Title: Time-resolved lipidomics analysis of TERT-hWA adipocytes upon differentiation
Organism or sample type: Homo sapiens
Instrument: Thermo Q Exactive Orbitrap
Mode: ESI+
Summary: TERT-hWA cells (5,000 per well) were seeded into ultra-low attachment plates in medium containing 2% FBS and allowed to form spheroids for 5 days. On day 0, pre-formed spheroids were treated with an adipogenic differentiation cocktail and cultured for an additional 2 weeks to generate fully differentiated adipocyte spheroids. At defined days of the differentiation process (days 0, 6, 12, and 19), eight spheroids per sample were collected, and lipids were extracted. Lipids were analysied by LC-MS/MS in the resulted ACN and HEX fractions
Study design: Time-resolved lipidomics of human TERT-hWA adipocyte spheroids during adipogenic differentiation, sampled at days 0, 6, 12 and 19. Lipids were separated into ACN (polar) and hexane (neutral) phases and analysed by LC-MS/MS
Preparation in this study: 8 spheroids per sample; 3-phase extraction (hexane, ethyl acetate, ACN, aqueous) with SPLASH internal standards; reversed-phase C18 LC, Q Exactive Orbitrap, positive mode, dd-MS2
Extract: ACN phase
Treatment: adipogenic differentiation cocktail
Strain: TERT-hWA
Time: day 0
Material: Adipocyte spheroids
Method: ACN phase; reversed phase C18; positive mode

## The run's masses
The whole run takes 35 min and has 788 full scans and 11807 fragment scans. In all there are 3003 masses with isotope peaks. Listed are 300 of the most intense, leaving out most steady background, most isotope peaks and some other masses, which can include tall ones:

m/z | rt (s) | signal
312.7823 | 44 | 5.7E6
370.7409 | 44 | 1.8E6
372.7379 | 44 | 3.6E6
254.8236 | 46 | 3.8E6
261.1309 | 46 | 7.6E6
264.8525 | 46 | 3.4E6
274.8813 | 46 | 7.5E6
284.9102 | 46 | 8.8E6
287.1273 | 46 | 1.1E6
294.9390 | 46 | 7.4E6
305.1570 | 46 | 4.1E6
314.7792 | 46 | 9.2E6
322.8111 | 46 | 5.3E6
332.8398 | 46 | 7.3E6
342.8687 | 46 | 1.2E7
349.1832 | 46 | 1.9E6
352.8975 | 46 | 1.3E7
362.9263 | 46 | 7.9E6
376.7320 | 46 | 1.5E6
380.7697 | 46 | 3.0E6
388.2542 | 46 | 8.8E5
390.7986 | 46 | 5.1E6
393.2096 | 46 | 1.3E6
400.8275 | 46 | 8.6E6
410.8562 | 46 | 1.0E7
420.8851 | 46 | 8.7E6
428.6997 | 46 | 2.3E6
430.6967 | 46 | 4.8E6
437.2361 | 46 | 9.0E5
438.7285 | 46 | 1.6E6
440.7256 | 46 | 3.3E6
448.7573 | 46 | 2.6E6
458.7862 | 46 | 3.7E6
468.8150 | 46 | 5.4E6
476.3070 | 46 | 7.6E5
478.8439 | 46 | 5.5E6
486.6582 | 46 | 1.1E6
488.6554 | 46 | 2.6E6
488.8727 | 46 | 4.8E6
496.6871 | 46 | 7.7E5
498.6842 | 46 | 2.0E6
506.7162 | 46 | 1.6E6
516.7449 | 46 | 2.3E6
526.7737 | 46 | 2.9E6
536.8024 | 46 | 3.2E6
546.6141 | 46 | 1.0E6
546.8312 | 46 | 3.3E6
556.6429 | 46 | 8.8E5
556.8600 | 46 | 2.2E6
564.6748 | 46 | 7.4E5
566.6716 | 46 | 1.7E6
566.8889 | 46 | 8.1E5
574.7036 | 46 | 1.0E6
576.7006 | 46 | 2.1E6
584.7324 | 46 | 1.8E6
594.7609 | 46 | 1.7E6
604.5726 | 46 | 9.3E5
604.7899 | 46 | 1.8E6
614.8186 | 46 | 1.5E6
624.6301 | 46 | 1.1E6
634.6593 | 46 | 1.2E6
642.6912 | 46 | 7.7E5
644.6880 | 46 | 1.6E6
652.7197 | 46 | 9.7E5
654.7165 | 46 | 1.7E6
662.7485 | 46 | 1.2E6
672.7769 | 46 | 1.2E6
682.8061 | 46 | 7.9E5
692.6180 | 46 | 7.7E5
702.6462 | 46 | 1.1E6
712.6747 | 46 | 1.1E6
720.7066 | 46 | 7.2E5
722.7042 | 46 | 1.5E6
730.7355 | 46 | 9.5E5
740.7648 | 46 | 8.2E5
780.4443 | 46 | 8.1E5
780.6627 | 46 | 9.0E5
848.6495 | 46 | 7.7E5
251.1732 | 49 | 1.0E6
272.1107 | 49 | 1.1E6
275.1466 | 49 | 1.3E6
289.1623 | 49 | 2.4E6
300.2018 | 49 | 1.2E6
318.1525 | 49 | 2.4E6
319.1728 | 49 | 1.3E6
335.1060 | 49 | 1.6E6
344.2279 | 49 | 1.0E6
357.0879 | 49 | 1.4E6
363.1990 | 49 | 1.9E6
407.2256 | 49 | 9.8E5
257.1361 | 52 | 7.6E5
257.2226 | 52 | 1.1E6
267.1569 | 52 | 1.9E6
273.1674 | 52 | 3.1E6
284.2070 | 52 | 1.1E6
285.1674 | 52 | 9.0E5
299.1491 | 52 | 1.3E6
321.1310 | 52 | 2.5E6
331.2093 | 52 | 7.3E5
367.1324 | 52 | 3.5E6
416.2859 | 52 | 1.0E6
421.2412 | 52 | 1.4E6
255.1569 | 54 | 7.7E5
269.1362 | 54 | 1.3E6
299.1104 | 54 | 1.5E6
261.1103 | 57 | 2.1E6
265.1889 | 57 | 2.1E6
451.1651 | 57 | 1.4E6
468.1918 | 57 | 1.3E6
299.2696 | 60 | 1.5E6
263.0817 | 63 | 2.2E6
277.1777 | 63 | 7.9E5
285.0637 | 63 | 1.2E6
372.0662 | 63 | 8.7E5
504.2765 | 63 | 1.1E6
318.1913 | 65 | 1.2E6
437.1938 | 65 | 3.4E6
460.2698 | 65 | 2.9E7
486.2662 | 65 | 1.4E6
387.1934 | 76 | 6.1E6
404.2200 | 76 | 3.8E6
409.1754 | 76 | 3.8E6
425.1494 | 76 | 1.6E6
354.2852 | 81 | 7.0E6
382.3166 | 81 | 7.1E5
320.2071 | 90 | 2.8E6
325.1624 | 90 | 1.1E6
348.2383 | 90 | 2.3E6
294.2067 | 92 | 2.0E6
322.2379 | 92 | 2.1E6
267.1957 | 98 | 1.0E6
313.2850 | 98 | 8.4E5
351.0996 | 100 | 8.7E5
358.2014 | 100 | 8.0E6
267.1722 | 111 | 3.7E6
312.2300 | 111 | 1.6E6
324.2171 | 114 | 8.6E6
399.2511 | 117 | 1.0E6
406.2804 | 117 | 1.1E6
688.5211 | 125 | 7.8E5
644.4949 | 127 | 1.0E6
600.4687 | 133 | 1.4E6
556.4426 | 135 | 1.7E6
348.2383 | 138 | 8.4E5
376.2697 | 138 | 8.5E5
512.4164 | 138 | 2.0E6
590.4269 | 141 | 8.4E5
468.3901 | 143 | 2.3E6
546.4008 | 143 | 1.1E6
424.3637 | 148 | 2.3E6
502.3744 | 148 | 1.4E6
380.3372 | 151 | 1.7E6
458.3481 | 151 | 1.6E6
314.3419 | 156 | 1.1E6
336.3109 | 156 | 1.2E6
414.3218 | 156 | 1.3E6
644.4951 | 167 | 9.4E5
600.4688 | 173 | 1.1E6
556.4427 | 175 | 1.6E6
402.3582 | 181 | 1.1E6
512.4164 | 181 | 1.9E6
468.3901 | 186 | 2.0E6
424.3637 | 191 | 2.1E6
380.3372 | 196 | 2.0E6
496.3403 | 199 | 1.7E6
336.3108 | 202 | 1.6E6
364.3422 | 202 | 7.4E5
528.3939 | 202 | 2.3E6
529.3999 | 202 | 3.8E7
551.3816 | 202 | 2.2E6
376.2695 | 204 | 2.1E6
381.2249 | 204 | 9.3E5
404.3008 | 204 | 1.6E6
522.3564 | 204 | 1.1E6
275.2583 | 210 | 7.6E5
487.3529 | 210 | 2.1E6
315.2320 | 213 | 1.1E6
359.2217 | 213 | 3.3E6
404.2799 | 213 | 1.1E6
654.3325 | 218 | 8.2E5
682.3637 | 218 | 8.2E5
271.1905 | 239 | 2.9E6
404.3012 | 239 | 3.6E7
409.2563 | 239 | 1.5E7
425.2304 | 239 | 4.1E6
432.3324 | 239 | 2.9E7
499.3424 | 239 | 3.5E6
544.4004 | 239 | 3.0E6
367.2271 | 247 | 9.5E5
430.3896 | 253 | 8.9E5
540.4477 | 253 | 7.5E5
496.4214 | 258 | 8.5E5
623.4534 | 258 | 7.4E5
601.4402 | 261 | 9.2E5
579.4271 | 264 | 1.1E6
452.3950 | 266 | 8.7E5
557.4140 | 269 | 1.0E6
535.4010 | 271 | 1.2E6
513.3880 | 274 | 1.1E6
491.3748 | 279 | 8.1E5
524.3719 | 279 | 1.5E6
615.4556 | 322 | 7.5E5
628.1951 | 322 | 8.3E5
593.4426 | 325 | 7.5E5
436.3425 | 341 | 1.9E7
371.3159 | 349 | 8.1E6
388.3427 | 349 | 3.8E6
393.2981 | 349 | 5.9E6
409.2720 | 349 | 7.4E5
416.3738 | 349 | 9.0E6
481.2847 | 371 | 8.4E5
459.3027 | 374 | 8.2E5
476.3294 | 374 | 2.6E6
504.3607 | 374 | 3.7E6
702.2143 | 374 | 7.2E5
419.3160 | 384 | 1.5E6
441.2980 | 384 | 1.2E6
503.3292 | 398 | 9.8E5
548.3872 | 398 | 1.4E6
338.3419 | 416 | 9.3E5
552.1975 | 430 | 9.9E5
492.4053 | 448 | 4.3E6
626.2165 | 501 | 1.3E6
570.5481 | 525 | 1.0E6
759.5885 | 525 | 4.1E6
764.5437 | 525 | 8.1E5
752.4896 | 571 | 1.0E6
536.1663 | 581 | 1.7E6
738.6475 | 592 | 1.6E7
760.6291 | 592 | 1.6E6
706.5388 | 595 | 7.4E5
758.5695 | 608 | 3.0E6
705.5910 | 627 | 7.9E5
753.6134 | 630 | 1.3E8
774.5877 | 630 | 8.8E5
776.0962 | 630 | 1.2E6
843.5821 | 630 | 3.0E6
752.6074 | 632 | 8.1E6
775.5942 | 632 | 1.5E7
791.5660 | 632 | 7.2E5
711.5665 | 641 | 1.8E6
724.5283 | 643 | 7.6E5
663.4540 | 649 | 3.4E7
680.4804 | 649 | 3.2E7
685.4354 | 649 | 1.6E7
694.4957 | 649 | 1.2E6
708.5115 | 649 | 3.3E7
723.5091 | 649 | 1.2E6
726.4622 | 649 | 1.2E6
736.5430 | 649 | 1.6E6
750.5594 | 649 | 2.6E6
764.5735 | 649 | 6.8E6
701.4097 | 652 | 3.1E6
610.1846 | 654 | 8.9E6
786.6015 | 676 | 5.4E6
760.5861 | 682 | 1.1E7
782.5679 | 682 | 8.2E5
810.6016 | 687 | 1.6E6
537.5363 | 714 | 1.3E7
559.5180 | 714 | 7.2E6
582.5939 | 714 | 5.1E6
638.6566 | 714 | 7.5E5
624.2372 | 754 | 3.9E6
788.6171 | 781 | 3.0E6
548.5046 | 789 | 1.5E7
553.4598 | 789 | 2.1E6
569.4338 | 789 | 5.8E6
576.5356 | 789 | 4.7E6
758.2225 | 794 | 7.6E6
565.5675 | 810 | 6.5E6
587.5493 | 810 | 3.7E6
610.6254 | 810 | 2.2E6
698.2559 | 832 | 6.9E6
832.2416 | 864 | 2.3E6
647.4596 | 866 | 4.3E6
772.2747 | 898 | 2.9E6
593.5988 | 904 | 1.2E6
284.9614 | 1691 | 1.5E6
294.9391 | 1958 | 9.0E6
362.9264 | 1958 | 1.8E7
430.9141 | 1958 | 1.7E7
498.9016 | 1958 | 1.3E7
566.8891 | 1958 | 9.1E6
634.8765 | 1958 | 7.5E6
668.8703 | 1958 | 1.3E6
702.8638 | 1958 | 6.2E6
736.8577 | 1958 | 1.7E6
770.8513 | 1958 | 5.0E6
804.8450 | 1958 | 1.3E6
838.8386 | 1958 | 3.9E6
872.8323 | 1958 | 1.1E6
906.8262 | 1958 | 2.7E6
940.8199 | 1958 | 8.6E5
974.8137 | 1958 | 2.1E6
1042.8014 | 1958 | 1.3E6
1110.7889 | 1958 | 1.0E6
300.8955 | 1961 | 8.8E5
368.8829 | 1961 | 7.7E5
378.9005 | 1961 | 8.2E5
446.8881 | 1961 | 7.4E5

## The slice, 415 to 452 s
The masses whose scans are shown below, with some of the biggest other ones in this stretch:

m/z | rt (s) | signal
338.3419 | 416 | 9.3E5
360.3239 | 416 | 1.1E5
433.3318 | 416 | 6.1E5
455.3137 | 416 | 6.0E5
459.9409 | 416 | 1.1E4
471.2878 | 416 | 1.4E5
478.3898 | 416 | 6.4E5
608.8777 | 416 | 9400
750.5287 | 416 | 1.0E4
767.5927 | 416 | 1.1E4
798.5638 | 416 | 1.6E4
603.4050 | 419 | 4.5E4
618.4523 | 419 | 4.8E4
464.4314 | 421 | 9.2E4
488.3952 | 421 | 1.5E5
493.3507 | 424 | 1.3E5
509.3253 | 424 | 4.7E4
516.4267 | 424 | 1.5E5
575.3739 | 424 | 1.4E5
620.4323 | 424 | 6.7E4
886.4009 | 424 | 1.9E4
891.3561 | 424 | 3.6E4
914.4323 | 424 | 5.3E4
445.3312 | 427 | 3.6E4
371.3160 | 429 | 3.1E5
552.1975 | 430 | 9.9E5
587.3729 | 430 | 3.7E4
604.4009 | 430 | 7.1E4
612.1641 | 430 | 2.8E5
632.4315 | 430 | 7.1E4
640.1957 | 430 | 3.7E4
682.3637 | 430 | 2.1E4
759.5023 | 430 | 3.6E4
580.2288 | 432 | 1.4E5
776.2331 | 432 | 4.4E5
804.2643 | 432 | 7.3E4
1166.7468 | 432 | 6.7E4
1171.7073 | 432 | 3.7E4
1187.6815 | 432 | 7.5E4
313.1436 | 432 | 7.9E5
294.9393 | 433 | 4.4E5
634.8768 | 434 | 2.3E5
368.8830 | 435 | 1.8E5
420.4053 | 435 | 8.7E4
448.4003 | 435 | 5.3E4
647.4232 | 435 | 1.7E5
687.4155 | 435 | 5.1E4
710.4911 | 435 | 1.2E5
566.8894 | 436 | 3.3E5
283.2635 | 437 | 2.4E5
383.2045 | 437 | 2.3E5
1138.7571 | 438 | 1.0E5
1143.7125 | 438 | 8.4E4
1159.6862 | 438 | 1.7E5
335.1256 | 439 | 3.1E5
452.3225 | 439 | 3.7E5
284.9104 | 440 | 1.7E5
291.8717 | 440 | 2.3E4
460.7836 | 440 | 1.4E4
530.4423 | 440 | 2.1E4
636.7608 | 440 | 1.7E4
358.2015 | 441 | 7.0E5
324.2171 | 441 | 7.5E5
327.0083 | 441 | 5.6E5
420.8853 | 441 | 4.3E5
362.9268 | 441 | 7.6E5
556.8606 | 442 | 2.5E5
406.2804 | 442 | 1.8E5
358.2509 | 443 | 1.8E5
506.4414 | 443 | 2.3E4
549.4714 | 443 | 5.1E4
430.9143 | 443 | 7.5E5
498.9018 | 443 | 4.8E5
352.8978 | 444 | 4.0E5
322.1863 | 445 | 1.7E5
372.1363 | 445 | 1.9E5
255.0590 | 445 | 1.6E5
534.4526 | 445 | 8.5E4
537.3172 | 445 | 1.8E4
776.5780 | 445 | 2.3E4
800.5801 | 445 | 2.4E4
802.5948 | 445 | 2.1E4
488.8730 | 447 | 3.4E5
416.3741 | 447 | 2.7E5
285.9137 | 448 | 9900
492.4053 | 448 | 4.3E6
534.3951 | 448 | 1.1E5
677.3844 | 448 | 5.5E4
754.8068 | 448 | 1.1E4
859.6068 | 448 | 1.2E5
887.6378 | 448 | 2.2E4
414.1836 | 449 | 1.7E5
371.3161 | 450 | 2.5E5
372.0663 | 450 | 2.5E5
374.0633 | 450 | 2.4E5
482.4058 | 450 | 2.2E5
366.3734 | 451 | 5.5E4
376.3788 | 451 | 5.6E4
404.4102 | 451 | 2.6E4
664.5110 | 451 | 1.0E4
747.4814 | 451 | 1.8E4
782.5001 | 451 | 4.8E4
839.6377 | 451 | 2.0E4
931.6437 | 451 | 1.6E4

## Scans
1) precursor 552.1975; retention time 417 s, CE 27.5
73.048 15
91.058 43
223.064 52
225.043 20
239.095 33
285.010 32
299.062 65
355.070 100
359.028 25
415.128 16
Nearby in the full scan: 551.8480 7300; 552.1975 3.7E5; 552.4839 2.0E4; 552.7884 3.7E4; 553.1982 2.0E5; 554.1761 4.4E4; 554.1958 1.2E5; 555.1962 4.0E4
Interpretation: Reads as siloxane background ion.

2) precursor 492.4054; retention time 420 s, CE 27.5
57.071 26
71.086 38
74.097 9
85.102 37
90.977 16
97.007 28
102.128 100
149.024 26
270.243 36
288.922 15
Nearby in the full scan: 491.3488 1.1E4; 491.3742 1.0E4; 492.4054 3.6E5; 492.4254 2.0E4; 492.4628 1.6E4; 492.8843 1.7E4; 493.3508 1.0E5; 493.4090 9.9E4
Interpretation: Tentative composition C30H54NO4+.
Assigned peaks:
- m/z 270.243 C16H32NO2+
- m/z 149.024 C8H5O3+
- m/z 85.102 C6H13+
- m/z 71.086 C5H11+
- m/z 57.071 C4H9+

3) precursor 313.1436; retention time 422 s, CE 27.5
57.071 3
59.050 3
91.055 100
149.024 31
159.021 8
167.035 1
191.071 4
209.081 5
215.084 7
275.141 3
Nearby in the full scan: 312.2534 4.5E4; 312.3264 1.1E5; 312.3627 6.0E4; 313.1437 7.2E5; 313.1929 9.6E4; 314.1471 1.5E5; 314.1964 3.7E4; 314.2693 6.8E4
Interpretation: [M+H]+ of C19H20O4; probably Benzyl butyl phthalate, CCCCOC(=O)c1ccccc1C(=O)OCc1ccccc1 or a near isomer.
Assigned peaks:
- m/z 209.081 C11H13O4+
- m/z 191.071 C11H11O3+
- m/z 149.024 C8H5O3+
- m/z 91.055 C7H7+

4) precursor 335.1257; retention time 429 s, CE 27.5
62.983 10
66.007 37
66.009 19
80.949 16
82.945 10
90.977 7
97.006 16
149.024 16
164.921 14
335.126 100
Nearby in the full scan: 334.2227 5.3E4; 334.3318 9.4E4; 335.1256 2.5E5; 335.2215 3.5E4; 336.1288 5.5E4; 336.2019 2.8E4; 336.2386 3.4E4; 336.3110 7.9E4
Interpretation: Ion formula C19H20NaO4+; adduct and structure open. This ion alone may not settle the call.

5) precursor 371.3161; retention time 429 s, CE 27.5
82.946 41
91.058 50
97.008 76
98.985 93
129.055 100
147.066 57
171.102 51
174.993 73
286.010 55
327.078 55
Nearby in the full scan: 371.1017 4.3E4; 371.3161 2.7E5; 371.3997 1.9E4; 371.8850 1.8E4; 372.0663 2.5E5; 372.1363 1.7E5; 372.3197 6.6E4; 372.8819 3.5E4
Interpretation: Tentatively Di(2-ethylhexyl) adipate, CCCCC(CC)COC(=O)CCCCC(=O)OCC(CC)CCCC or a related isomer (C22H42O4, [M+H]+). Much of the strong signal is not assigned to this ion.

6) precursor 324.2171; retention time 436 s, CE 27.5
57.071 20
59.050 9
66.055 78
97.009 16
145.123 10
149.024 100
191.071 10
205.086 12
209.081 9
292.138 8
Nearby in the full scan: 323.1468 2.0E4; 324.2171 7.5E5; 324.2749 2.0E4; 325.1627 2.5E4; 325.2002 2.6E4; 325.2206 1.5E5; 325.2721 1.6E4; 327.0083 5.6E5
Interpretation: Tentative composition C18H30NO4+.
Structure candidates for C18H26O4 [M+NH4]+, most likely first:
- 4-O-heptyl 1-O-propyl benzene-1,4-dicarboxylate, CCCCCCCOC(=O)c1ccc(C(=O)OCCC)cc1, p=7%
- CCCOC(=O)c1ccccc1C(=O)OC(C(C)C)C(C)C, p=4%
- none of these, p=89%
Assigned peaks:
- m/z 209.081 C11H13O4+
- m/z 149.024 C8H5O3+
- m/z 145.123 C8H17O2+
- m/z 59.050 C3H7O+
- m/z 57.071 C4H9+

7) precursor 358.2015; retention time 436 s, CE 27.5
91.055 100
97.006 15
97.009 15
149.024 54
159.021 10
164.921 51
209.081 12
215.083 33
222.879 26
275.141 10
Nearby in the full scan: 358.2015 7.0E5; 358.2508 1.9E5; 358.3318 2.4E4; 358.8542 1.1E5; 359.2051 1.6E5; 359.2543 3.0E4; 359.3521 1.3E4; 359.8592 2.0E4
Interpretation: Tentative composition C21H28NO4+. This spectrum alone may not be enough to confirm it.
Assigned peaks:
- m/z 209.081 C11H13O4+
- m/z 149.024 C8H5O3+
- m/z 91.055 C7H7+

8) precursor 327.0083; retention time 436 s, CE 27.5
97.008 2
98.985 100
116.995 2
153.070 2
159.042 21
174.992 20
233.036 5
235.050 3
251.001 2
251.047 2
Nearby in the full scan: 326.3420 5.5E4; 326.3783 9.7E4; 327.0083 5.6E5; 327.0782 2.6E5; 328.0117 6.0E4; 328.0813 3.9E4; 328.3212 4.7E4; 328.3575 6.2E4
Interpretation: Tentative composition C9H19Cl3O4P+.

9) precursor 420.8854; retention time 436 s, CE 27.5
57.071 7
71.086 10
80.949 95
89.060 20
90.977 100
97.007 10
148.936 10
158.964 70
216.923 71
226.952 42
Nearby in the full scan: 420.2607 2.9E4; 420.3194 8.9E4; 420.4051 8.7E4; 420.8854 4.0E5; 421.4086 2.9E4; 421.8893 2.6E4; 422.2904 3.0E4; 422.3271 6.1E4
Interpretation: Reads as inorganic or metal-containing ion.

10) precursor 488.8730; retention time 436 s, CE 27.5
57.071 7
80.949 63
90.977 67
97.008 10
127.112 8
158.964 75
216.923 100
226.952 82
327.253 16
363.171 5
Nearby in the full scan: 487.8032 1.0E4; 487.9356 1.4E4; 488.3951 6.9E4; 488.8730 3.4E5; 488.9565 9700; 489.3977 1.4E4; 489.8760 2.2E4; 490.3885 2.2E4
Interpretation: Reads as inorganic or metal-containing ion.

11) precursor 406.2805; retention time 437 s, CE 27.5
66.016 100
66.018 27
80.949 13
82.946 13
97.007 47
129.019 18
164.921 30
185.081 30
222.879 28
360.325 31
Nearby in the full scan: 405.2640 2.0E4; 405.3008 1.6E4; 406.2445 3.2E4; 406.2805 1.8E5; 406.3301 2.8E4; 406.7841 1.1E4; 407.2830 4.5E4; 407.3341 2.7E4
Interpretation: Tentative composition C20H40NO7+. This spectrum alone may not be enough to confirm it. Much of the strong signal is not assigned to this ion.

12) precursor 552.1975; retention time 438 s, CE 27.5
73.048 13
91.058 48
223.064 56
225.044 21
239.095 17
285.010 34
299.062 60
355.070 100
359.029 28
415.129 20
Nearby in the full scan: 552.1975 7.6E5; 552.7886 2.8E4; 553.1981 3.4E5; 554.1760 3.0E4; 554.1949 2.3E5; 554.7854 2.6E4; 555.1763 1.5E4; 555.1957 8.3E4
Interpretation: Reads as siloxane background ion.

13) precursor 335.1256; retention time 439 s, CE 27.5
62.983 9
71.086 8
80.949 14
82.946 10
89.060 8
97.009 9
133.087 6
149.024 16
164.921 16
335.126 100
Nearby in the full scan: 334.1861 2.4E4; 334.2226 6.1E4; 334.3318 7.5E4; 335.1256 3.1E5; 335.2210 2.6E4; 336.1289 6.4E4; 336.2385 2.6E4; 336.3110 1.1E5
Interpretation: Ion formula C19H20NaO4+; adduct and structure open. This ion alone may not settle the call.

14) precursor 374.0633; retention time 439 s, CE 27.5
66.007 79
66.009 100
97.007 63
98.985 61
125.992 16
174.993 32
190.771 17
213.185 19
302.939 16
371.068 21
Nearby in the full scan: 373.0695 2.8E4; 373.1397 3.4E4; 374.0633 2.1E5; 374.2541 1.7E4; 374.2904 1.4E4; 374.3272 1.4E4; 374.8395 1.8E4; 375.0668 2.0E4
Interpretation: Reads as inorganic or metal-containing ion. A better scan would help confirm this.

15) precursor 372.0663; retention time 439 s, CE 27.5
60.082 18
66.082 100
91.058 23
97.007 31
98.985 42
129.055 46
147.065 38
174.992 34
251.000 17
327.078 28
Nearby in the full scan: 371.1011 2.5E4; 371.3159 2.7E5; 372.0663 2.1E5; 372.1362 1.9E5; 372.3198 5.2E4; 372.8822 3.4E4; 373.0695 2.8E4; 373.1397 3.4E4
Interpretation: Fragments with one fitting formula: 147.065 C6H11O4+, 129.055 C6H9O3+. Formula: undetermined. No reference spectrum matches. The spectrum may be mixed.

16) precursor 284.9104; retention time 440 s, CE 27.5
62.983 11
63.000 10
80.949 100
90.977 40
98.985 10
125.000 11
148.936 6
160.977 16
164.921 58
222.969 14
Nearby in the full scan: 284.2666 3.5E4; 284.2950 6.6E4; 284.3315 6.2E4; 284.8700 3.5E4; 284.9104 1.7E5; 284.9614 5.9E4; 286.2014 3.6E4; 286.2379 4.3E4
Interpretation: Reads as inorganic or metal-containing ion. The spectrum may be mixed.

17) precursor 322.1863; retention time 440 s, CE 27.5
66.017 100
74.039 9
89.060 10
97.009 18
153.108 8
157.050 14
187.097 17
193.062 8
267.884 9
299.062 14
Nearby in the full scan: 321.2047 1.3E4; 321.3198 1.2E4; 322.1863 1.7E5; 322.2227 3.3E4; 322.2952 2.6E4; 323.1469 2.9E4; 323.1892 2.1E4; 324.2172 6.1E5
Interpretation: Fragments with one fitting formula: 89.060 C4H9O2+. Formula: undetermined. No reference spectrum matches.

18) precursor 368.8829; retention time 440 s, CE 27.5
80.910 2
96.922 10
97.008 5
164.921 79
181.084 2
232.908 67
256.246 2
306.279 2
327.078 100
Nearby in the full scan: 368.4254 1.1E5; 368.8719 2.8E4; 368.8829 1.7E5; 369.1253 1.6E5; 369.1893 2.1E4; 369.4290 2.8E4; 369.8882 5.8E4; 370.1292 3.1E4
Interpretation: Reads as inorganic or metal-containing ion. The spectrum may be mixed.

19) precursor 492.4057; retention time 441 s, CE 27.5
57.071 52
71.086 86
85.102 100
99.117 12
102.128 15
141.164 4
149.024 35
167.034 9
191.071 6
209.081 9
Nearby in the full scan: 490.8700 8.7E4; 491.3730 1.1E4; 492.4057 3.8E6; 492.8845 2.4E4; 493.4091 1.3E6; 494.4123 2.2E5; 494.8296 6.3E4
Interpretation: Likely formula C30H50O4 ([M+NH4]+, ion C30H54NO4+).
Assigned peaks:
- m/z 209.081 C11H13O4+
- m/z 191.071 C11H11O3+
- m/z 167.034 C8H7O4+
- m/z 149.024 C8H5O3+
- m/z 99.117 C7H15+
- m/z 85.102 C6H13+
- m/z 71.086 C5H11+
- m/z 57.071 C4H9+

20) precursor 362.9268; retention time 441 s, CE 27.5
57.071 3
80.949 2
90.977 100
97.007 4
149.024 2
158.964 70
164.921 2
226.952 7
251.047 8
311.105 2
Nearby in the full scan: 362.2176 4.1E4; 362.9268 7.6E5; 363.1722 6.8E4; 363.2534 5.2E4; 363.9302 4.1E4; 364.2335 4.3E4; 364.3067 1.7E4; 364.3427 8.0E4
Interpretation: Reads as salt cluster ion.

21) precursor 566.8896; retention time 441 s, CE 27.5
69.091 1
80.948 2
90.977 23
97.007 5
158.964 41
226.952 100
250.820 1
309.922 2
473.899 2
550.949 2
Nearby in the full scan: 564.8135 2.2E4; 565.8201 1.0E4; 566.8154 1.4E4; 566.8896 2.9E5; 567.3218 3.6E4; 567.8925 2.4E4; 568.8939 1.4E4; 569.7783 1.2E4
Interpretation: Reads as salt cluster ion.

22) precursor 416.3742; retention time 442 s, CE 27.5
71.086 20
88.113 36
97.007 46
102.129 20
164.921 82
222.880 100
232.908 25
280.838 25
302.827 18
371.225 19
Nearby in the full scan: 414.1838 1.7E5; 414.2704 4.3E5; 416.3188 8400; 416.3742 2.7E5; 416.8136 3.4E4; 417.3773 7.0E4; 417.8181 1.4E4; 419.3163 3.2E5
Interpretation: Tentative composition C24H50NO4+. A better scan would help confirm this. Much of the strong signal is not assigned to this ion.

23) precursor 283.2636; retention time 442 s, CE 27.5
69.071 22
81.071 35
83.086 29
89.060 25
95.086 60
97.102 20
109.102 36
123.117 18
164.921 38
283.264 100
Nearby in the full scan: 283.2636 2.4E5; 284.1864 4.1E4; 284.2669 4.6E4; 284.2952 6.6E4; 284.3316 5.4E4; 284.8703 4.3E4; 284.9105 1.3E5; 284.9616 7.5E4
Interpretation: Likely formula C18H34O2 ([M+H]+, ion C18H35O2+).
Assigned peaks:
- m/z 283.264 C18H35O2+ (precursor)
- m/z 123.117 C9H15+
- m/z 109.102 C8H13+
- m/z 97.102 C7H13+
- m/z 95.086 C7H11+
- m/z 83.086 C6H11+
- m/z 81.071 C6H9+
- m/z 69.071 C5H9+

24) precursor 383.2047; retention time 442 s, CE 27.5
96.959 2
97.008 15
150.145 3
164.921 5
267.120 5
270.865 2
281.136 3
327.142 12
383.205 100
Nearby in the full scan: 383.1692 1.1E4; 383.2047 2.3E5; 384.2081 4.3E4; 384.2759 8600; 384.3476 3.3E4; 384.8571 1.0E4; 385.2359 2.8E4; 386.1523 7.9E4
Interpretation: Ion formula C18H32NaO7+; adduct and structure open. A better scan would help confirm this.

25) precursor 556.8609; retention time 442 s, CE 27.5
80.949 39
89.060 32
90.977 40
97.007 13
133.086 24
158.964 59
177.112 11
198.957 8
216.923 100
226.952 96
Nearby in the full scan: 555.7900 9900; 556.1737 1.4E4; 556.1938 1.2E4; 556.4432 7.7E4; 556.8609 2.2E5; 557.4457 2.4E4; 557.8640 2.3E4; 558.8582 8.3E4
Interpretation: Reads as inorganic or metal-containing ion.

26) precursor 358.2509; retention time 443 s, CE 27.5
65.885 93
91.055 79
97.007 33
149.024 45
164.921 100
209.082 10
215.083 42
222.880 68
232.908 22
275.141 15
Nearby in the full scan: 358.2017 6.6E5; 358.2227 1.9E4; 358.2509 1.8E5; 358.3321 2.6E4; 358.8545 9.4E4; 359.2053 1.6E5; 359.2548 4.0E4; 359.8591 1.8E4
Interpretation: Fragments with one fitting formula: 91.055 C7H7+. Formula: undetermined. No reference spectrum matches. The spectrum may be mixed.

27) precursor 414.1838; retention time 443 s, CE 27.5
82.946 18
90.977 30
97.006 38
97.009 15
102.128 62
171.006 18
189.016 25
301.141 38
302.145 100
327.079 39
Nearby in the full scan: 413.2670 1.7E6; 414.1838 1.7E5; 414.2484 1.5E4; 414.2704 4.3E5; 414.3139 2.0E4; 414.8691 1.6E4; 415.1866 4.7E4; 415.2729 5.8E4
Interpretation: Fragments with one fitting formula: 102.128 C6H16N+. Formula: undetermined. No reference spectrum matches. The spectrum may be mixed.

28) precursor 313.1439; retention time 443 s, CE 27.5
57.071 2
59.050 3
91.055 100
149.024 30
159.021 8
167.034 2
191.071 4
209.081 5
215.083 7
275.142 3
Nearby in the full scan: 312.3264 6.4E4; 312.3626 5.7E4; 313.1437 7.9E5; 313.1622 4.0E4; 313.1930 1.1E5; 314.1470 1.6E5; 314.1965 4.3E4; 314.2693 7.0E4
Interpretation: [M+H]+ of C19H20O4; probably Benzyl butyl phthalate, CCCCOC(=O)c1ccccc1C(=O)OCc1ccccc1 or a near isomer.
Assigned peaks:
- m/z 209.081 C11H13O4+
- m/z 149.024 C8H5O3+
- m/z 91.055 C7H7+

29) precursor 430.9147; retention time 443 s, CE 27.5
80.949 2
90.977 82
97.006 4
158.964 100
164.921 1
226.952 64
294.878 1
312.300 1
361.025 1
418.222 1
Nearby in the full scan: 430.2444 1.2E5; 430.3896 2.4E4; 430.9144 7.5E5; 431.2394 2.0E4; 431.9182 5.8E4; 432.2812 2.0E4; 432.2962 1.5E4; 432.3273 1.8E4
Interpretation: Reads as salt cluster ion.

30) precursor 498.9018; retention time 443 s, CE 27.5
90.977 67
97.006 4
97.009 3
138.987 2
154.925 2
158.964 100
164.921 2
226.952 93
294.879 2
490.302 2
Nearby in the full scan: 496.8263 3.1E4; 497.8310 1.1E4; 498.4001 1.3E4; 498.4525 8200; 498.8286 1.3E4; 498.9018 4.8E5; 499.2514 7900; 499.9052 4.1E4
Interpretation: Reads as salt cluster ion.

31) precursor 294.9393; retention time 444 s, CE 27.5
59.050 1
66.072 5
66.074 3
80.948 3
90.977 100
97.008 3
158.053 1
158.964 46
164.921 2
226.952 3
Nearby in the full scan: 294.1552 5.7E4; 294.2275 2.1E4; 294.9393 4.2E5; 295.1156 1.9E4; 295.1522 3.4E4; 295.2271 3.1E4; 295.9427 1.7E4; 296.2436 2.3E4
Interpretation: Reads as salt cluster ion.

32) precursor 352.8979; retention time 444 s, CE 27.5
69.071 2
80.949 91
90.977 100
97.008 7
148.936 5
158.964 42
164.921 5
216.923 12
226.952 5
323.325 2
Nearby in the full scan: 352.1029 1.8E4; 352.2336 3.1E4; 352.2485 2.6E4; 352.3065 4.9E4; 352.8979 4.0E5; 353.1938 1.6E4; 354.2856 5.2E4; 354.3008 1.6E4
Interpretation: Reads as inorganic or metal-containing ion.

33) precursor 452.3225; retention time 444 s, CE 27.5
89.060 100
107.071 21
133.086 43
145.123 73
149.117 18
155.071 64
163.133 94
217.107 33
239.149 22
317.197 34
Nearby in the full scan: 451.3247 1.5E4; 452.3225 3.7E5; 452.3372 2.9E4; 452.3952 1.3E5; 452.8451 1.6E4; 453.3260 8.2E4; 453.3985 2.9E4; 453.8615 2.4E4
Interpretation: Likely Bis[2-(2-butoxyethoxy)ethyl] hexandioate, CCCCOCCOCCOC(=O)CCCCC(=O)OCCOCCOCCCC (C22H42O8, [M+NH4]+).
Structure candidates for C22H42O8 [M+NH4]+, most likely first:
- Bis[2-(2-butoxyethoxy)ethyl] hexandioate, CCCCOCCOCCOC(=O)CCCCC(=O)OCCOCCOCCCC, p=72%
- none of these, p=28%
Assigned peaks:
- m/z 239.149 C10H23O6+
- m/z 217.107 C10H17O5+
- m/z 163.133 C8H19O3+ (piece *OCCOCCOCCCC)
- m/z 155.071 C8H11O3+
- m/z 149.117 C7H17O3+
- m/z 145.123 C8H17O2+ (piece *CCOCCOCCCC)
- m/z 133.086 C6H13O3+
- m/z 107.071 C4H11O3+
- m/z 89.060 C4H9O2+

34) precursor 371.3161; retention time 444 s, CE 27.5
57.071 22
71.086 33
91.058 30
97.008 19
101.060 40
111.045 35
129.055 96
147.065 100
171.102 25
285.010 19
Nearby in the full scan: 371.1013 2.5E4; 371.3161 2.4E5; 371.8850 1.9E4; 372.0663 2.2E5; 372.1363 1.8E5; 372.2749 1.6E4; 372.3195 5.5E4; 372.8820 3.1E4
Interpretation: Likely Di(2-ethylhexyl) adipate, CCCCC(CC)COC(=O)CCCCC(=O)OCC(CC)CCCC (C22H42O4, [M+H]+).
Structure candidates for C22H42O4 [M+H]+, most likely first:
- Di(2-ethylhexyl) adipate, CCCCC(CC)COC(=O)CCCCC(=O)OCC(CC)CCCC, p=85%
- none of these, p=15%
Assigned peaks:
- m/z 171.102 C9H15O3+
- m/z 147.065 C6H11O4+
- m/z 129.055 C6H9O3+
- m/z 111.045 C6H7O2+
- m/z 101.060 C5H9O2+
- m/z 71.086 C5H11+
- m/z 57.071 C4H9+ (piece *CCCC)

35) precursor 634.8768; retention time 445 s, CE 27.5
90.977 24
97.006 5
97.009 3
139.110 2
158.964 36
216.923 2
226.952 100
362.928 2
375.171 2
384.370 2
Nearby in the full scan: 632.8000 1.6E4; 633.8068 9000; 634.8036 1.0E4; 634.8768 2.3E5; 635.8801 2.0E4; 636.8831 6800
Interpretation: Reads as salt cluster ion.

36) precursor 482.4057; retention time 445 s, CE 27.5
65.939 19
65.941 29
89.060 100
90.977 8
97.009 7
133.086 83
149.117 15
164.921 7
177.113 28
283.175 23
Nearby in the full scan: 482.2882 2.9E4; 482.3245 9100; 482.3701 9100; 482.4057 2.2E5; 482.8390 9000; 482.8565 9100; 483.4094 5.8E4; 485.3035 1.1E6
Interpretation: Likely formula C25H52O7 ([M+NH4]+, ion C25H56NO7+).
Structure candidates for C25H52O7 [M+NH4]+, most likely first:
- CCCCCCCCCCCCCOCCOCCOCCOCCOCCOCCO, p=27%
- CCCCCCCCCCCC(C)OCCOCCOCCOCCOCCOCCO (in silico), p=8%
- none of these, p=65%
Assigned peaks:
- m/z 283.175 C12H27O7+
- m/z 149.117 C7H17O3+

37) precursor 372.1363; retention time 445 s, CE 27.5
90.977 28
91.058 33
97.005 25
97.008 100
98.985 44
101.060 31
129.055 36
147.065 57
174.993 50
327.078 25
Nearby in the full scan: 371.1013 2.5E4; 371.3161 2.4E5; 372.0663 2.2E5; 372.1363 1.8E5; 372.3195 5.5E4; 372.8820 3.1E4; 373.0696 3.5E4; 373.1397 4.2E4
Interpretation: Fragments with one fitting formula: 147.065 C6H11O4+, 129.055 C6H9O3+, 101.060 C5H9O2+. Formula: undetermined. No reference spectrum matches. The spectrum may be mixed.

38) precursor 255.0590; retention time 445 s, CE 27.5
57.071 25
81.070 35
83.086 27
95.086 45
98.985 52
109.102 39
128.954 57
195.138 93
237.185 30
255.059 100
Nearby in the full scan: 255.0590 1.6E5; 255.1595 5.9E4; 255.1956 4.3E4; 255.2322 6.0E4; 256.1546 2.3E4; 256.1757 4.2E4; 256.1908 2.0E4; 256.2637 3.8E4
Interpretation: Formula: undetermined. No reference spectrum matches. The spectrum may be mixed.

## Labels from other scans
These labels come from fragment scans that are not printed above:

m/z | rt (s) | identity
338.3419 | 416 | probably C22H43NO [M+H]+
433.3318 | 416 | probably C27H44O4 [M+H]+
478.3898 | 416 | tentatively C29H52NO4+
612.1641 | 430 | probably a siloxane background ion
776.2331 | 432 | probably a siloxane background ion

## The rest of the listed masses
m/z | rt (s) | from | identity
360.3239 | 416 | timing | probably [M+Na]+ of the molecule that gives 338.3419 (C22H43NO)
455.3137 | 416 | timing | probably [M+Na]+ of the molecule that gives 433.3318 (C27H44O4)
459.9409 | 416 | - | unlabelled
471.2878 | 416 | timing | probably [M+K]+ of the molecule that gives 433.3318 (C27H44O4)
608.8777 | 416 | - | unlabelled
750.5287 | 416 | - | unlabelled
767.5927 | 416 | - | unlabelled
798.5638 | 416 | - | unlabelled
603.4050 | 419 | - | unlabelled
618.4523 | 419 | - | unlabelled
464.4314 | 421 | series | likely a PEG-type polymer or detergent, one of a series 44.026 Da apart in neutral mass
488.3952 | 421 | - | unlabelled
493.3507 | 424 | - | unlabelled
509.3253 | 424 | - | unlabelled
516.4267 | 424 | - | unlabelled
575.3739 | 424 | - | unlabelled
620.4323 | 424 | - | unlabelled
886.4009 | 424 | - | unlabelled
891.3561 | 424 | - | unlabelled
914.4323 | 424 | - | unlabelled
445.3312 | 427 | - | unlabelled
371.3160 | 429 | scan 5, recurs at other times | tentatively Di(2-ethylhexyl) adipate or an isomer, C22H42O4 [M+H]+ (the spectrum may be mixed), usually a lab contaminant (perhaps background, or a peak's tail)
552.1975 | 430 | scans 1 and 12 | probably a siloxane background ion
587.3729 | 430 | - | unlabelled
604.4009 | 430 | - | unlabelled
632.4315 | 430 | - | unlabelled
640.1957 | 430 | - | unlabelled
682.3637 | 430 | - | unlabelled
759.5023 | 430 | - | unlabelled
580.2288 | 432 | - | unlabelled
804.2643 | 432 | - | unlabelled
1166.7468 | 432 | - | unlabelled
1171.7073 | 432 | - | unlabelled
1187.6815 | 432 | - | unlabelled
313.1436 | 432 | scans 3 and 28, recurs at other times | likely Benzyl butyl phthalate or an isomer, C19H20O4 [M+H]+, usually a lab contaminant (perhaps background, or a peak's tail)
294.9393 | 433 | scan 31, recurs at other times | probably a salt cluster ion (perhaps background, or a peak's tail)
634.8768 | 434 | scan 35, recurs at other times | probably a salt cluster ion (perhaps background, or a peak's tail)
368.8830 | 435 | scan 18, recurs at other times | probably an inorganic or metal-containing ion (perhaps background, or a peak's tail)
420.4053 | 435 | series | likely a PEG-type polymer or detergent, one of a series 44.026 Da apart in neutral mass
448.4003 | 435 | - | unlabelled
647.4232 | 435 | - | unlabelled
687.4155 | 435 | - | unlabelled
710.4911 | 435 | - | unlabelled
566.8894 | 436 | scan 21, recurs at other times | probably a salt cluster ion (perhaps background, or a peak's tail)
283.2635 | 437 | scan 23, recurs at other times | probably C18H34O2 [M+H]+ (perhaps background, or a peak's tail)
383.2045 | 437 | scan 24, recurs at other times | probably C18H32NaO7+ (perhaps background, or a peak's tail)
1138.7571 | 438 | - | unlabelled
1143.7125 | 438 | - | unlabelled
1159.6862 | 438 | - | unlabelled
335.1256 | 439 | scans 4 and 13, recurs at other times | probably C19H20NaO4+ (perhaps background, or a peak's tail)
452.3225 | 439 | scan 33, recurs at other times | likely Bis[2-(2-butoxyethoxy)ethyl] hexandioate, C22H42O8 [M+NH4]+, usually a lab contaminant (perhaps background, or a peak's tail)
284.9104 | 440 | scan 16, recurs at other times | probably an inorganic or metal-containing ion (perhaps background, or a peak's tail)
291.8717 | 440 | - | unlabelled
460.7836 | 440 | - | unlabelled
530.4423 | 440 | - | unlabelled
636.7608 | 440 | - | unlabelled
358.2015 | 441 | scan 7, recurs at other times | tentatively C21H28NO4+ (perhaps background, or a peak's tail)
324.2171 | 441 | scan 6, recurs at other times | tentatively C18H30NO4+ (perhaps background, or a peak's tail)
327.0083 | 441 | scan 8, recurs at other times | tentatively C9H19Cl3O4P+ (perhaps background, or a peak's tail)
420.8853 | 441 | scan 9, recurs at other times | probably an inorganic or metal-containing ion (perhaps background, or a peak's tail)
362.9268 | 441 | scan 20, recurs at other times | probably a salt cluster ion (perhaps background, or a peak's tail)
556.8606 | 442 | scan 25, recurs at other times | probably an inorganic or metal-containing ion (perhaps background, or a peak's tail)
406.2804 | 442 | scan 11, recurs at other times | tentatively C20H40NO7+ (the spectrum may be mixed) (perhaps background, or a peak's tail)
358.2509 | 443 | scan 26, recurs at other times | unlabelled (perhaps background, or a peak's tail)
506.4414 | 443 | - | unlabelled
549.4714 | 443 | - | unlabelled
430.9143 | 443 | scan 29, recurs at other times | probably a salt cluster ion (perhaps background, or a peak's tail)
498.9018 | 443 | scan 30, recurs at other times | probably a salt cluster ion (perhaps background, or a peak's tail)
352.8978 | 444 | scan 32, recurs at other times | probably an inorganic or metal-containing ion (perhaps background, or a peak's tail)
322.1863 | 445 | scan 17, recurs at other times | unlabelled (perhaps background, or a peak's tail)
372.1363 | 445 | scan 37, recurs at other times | unlabelled (perhaps background, or a peak's tail)
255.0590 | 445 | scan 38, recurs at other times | unlabelled (perhaps background, or a peak's tail)
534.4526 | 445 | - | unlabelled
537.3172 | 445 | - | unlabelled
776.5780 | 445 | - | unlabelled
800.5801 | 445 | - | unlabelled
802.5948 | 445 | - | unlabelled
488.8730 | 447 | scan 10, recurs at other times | probably an inorganic or metal-containing ion (perhaps background, or a peak's tail)
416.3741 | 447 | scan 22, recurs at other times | tentatively C24H50NO4+ (the spectrum may be mixed) (perhaps background, or a peak's tail)
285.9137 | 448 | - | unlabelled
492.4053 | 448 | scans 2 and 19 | probably C30H50O4 [M+NH4]+
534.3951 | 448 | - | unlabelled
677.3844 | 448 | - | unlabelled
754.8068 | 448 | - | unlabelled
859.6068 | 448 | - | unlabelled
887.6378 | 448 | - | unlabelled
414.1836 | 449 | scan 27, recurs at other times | unlabelled (perhaps background, or a peak's tail)
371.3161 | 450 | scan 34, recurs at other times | likely Di(2-ethylhexyl) adipate, C22H42O4 [M+H]+, usually a lab contaminant (perhaps background, or a peak's tail)
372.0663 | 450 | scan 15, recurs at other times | unlabelled (perhaps background, or a peak's tail)
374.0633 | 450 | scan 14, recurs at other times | probably an inorganic or metal-containing ion (perhaps background, or a peak's tail)
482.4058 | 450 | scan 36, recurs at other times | probably C25H52O7 [M+NH4]+ (perhaps background, or a peak's tail)
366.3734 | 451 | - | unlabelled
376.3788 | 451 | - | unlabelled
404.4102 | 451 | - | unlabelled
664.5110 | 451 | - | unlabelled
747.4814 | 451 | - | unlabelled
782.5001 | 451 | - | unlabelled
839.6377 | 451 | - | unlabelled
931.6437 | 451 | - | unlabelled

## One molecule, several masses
- At 416 s, 2 masses probably come from one molecule, C22H43NO: 338.3419 [M+H]+ and 360.3239 [M+Na]+.
- At 416 s, 3 masses probably come from one molecule, C27H44O4: 433.3318 [M+H]+, 455.3137 [M+Na]+ and 471.2878 [M+K]+.